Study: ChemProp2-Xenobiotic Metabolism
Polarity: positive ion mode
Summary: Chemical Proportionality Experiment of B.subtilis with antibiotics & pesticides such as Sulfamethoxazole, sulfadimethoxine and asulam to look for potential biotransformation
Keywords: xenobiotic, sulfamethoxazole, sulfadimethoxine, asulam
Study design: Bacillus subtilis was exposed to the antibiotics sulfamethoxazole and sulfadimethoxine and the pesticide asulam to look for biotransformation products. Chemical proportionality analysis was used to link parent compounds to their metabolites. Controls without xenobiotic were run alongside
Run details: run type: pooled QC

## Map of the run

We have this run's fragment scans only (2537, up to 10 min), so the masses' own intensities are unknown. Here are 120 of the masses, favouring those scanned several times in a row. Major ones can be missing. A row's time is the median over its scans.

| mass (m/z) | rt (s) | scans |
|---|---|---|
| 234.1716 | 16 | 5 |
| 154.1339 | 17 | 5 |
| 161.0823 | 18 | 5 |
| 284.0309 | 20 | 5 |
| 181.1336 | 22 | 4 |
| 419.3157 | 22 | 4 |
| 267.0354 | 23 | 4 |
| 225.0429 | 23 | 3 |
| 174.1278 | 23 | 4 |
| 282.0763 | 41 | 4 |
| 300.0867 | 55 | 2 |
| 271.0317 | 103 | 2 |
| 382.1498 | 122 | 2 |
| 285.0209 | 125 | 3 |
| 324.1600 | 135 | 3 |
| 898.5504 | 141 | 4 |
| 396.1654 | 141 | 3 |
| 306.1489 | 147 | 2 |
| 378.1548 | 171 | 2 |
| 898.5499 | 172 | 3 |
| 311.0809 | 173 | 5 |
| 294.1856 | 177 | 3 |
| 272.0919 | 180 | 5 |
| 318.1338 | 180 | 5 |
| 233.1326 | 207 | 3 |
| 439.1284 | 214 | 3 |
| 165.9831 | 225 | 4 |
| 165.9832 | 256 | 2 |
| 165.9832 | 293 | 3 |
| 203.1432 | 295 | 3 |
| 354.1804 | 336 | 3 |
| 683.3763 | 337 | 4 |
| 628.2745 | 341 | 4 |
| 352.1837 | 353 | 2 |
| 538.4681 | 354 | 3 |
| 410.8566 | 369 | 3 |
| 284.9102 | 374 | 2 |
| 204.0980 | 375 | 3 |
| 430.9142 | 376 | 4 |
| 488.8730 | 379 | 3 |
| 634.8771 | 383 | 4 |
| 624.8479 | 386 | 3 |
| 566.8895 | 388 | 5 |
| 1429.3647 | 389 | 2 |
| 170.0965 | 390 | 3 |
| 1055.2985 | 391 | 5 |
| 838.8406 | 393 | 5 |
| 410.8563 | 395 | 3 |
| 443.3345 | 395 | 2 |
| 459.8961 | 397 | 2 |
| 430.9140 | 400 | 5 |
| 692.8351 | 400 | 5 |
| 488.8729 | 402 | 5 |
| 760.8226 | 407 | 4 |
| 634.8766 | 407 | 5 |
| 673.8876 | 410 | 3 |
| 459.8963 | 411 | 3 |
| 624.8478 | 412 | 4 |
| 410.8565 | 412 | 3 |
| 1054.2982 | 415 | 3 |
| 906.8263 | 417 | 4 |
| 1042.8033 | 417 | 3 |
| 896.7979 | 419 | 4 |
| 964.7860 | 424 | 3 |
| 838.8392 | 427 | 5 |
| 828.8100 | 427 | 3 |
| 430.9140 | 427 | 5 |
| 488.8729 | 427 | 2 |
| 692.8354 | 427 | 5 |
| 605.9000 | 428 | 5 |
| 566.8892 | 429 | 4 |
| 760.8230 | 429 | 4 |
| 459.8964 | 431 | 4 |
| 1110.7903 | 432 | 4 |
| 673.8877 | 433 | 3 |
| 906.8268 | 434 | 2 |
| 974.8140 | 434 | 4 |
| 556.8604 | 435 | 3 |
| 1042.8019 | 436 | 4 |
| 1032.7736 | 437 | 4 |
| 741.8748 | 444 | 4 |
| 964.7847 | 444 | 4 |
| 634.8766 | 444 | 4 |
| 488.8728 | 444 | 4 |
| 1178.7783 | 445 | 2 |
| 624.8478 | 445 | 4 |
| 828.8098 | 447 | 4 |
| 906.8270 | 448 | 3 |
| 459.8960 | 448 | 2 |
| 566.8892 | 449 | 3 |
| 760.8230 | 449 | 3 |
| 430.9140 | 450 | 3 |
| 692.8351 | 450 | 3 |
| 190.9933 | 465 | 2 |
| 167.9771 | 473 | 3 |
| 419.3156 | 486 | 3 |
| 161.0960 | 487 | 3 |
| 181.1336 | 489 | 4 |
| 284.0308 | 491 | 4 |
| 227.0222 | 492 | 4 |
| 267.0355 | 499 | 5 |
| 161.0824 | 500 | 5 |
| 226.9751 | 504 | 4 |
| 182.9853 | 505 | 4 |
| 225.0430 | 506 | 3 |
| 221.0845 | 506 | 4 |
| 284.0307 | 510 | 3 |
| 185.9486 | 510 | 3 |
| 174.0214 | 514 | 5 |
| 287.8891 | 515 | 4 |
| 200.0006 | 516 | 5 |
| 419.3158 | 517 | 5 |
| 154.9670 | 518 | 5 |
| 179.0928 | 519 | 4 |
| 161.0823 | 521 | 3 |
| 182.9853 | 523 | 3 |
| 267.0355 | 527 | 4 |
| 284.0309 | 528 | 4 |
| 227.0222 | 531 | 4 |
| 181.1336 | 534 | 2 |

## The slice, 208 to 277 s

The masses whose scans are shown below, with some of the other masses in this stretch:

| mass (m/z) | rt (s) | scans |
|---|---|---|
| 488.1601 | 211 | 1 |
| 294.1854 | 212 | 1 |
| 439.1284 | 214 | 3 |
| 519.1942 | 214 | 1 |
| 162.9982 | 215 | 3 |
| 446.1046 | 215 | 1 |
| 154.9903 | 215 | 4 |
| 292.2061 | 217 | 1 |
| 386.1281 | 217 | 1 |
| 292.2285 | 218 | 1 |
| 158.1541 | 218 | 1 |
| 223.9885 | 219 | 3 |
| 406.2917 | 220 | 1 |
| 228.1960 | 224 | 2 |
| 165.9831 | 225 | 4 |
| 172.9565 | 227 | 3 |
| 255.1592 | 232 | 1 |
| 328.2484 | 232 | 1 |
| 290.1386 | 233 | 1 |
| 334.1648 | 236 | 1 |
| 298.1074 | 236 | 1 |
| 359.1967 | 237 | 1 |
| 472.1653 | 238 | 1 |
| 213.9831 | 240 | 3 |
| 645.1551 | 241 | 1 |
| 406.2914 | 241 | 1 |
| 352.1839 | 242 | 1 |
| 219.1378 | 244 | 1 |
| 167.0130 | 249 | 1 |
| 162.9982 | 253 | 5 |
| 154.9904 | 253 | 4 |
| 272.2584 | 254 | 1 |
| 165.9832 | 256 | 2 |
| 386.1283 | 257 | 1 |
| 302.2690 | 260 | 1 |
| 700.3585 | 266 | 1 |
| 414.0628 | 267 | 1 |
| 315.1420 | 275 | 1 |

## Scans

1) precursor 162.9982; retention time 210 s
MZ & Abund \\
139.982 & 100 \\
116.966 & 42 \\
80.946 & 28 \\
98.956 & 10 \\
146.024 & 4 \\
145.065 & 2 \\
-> Likely inorganic or metal-containing ion. (p = 0.80)

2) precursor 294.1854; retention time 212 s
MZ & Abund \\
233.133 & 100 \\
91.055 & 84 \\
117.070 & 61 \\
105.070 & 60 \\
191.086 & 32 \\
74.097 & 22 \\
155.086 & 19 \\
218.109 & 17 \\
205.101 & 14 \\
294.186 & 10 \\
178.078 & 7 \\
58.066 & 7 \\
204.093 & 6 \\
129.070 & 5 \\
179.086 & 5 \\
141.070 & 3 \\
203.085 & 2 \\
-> [M+H]+ of C20H23NO, probably Amitriptylinoxide, C[N+](C)([O-])CCC=C1c2ccccc2CCc2ccccc21. (p = 0.82). Likely class: Dibenzocycloheptenes.
Peaks: 294.186: precursor; 233.133: C18H17+ from *CCC=C1c2ccccc2CCc2ccccc21; 218.109: C17H14+•; 205.101: C16H13+ from *C=C1c2ccccc2CCc2ccccc21; 191.086: C15H11+; 179.086: C14H11+; 155.086: C12H11+; 129.070: C10H9+; 117.070: C9H9+; 105.070: C8H9+; 91.055: C7H7+ benzyl/tropylium; 74.097: C4H12N+; 58.066: C3H8N+ dimethyliminium
Possible structures for C20H23NO [M+H]+ (probability): Amitriptylinoxide, C[N+](C)([O-])CCC=C1c2ccccc2CCc2ccccc21 (0.82); not listed (0.18)

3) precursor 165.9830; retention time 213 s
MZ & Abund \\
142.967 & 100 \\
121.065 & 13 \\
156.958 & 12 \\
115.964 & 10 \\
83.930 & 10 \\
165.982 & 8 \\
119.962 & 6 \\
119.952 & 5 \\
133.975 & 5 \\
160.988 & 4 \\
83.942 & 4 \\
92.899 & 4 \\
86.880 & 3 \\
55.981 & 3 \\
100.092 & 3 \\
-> Likely inorganic or metal-containing ion. (p = 0.80)

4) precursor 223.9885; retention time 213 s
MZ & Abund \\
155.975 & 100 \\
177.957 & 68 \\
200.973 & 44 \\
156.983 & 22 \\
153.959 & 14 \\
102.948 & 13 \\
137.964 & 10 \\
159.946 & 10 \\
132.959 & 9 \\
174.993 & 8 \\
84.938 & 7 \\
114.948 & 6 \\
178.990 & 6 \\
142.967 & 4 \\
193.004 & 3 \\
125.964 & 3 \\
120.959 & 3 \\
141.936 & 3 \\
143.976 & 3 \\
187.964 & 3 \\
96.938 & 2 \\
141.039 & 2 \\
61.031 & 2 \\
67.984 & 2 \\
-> Likely inorganic or metal-containing ion. (p = 0.80)

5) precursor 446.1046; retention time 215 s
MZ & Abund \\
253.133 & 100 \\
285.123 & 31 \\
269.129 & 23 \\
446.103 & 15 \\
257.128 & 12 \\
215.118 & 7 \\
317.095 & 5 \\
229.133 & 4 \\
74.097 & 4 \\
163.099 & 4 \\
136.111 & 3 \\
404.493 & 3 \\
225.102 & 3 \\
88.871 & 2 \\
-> No confident formula. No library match.

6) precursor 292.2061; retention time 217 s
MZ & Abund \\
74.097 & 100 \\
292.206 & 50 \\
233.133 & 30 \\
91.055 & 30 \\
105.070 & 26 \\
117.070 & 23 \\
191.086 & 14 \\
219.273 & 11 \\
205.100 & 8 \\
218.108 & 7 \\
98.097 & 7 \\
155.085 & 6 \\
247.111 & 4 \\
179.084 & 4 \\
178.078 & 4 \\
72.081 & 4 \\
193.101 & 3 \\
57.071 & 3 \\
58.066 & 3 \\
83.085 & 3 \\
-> Likely formula C21H25N ([M+H]+, ion C21H26N+). (p = 0.74).
Peaks: 292.206: precursor; 233.133: C18H17+; 191.086: C15H11+; 155.085: C12H11+; 117.070: C9H9+; 105.070: C8H9+; 98.097: C6H12N+; 91.055: C7H7+; 74.097: C4H12N+
Possible structures for C21H25N [M+H]+ (probability): CCN(C)CCC=C1c2ccccc2CCc2ccccc21 (0.21); CC(C)NCCC=C1c2ccccc2CCc2ccccc21 (0.16); not listed (0.63)

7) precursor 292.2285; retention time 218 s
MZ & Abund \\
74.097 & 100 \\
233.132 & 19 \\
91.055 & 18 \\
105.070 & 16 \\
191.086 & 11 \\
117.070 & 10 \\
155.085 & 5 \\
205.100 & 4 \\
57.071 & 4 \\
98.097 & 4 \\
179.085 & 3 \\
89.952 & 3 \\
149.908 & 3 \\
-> Tentative composition C18H30NO2+. (p = 0.74).
Peaks: 155.085: C12H11+; 117.070: C9H9+; 105.070: C8H9+; 91.055: C7H7+; 74.097: C4H12N+

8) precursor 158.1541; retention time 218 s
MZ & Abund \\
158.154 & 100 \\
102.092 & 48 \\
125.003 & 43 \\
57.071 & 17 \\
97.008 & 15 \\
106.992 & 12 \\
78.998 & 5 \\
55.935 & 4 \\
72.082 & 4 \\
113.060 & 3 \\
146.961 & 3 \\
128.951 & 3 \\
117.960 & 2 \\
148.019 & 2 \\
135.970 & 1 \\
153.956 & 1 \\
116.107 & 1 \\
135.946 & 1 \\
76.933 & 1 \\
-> Likely formula C9H19NO ([M+H]+, ion C9H20NO+).

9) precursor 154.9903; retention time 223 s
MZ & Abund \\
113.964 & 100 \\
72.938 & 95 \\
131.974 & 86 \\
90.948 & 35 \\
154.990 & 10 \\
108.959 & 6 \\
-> Likely inorganic or metal-containing ion. (p = 0.80)

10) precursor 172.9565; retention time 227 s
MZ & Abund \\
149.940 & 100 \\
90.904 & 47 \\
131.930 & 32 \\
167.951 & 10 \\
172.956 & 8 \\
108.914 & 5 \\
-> Likely inorganic or metal-containing ion. (p = 0.80)

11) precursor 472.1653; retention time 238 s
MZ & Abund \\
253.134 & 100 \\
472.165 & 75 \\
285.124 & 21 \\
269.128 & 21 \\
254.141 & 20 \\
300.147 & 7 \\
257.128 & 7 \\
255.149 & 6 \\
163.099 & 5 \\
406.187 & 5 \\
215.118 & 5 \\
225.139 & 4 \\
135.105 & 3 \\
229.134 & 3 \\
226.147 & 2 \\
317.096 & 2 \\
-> Candidate ion formulas, none certain: C30H22N3O3+, score 0.28. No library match.

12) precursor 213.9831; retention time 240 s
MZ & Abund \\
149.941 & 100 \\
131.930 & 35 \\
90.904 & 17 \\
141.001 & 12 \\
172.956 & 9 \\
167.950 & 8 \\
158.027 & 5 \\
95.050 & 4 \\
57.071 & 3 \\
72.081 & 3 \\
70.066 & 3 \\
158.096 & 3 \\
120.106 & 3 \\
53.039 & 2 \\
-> Likely inorganic or metal-containing ion. A better scan would help confirm this. (p = 0.78)

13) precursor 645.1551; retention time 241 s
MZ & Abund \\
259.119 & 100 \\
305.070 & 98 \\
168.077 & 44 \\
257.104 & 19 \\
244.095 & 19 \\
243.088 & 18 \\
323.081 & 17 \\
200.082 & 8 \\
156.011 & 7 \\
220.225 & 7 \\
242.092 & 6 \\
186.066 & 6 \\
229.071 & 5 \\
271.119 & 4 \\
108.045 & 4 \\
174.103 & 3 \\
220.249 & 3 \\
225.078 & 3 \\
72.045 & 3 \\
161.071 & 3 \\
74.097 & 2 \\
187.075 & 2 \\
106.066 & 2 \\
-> Tentative composition C26H29N8O8S2+. (p = 0.86).
Peaks: 229.071: C10H13O6+; 168.077: C7H10N3O2+; 156.011: C6H6NO2S+

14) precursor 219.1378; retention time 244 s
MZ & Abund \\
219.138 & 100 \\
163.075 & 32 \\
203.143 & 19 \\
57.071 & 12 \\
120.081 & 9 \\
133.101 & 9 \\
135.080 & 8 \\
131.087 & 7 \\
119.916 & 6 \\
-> Losses from the precursor: C4H8 to 163.075. Small ions: 135.080 C9H11O+. No confident formula. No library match.

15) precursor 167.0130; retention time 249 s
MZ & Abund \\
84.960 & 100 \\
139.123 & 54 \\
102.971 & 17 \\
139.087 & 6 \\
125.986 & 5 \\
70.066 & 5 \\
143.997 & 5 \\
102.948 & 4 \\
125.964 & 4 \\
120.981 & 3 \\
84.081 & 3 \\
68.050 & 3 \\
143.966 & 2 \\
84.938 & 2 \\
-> Likely inorganic or metal-containing ion. (p = 0.80)

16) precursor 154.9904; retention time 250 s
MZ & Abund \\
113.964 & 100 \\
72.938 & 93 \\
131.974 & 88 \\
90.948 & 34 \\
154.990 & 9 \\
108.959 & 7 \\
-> Likely inorganic or metal-containing ion. (p = 0.80)

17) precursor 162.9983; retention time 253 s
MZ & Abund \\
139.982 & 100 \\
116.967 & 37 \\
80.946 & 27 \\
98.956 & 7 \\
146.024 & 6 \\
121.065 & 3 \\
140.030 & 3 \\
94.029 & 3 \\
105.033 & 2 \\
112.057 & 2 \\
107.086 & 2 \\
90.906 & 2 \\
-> Likely inorganic or metal-containing ion. (p = 0.80)

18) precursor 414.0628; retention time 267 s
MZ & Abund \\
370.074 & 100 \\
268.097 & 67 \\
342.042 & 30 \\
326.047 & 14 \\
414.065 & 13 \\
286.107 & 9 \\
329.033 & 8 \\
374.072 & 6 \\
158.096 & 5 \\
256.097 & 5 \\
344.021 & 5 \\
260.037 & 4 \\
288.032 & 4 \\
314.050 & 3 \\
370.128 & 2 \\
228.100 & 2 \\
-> Losses from the precursor: CO2 to 370.074. Small ions: 158.096 C11H12N+. No confident formula. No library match.

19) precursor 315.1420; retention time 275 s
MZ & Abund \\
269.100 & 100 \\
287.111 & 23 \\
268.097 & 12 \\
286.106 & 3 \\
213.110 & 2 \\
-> Losses from the precursor: C2H4 to 287.111, C2H6O to 269.100. Candidate ion formulas, none certain: C13H24NaO7+, score 0.12; C19H23O2S+, score 0.09. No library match.

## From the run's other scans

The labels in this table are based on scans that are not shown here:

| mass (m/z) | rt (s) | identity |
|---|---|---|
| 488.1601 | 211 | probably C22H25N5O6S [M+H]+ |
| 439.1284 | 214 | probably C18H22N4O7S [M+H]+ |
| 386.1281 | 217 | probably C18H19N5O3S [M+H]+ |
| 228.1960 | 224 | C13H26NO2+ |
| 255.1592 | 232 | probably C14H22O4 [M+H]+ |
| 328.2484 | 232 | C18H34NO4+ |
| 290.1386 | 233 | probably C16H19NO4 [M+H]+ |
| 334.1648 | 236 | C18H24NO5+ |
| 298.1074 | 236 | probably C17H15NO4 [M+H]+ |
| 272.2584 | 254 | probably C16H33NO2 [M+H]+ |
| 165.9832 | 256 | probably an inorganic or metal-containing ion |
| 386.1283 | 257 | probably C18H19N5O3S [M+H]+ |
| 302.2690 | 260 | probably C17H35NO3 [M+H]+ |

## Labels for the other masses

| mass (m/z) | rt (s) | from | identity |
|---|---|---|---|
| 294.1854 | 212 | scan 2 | likely Amitriptylinoxide, C20H23NO [M+H]+ |
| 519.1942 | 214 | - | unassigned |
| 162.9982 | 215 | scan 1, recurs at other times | probably an inorganic or metal-containing ion (perhaps background, or a peak's tail) |
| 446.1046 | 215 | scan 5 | unassigned |
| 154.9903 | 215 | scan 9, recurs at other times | probably an inorganic or metal-containing ion (perhaps background, or a peak's tail) |
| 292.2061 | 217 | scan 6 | probably C21H25N [M+H]+ |
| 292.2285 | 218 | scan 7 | tentatively C18H30NO2+ |
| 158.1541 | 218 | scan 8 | probably C9H19NO [M+H]+ |
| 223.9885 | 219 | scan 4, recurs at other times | probably an inorganic or metal-containing ion (perhaps background, or a peak's tail) |
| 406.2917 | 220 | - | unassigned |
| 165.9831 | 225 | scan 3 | probably an inorganic or metal-containing ion |
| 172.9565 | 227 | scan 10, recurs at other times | probably an inorganic or metal-containing ion (perhaps background, or a peak's tail) |
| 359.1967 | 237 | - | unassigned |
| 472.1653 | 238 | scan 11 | unassigned |
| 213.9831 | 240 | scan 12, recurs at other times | probably an inorganic or metal-containing ion (perhaps background, or a peak's tail) |
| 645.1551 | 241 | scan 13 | tentatively C26H29N8O8S2+ |
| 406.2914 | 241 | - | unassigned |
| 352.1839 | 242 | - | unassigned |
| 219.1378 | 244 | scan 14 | unassigned |
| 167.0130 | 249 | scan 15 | probably an inorganic or metal-containing ion |
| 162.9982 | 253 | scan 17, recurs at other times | probably an inorganic or metal-containing ion (perhaps background, or a peak's tail) |
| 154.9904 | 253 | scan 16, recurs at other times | probably an inorganic or metal-containing ion (perhaps background, or a peak's tail) |
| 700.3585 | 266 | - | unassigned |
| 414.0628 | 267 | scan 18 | unassigned |
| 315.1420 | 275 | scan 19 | unassigned |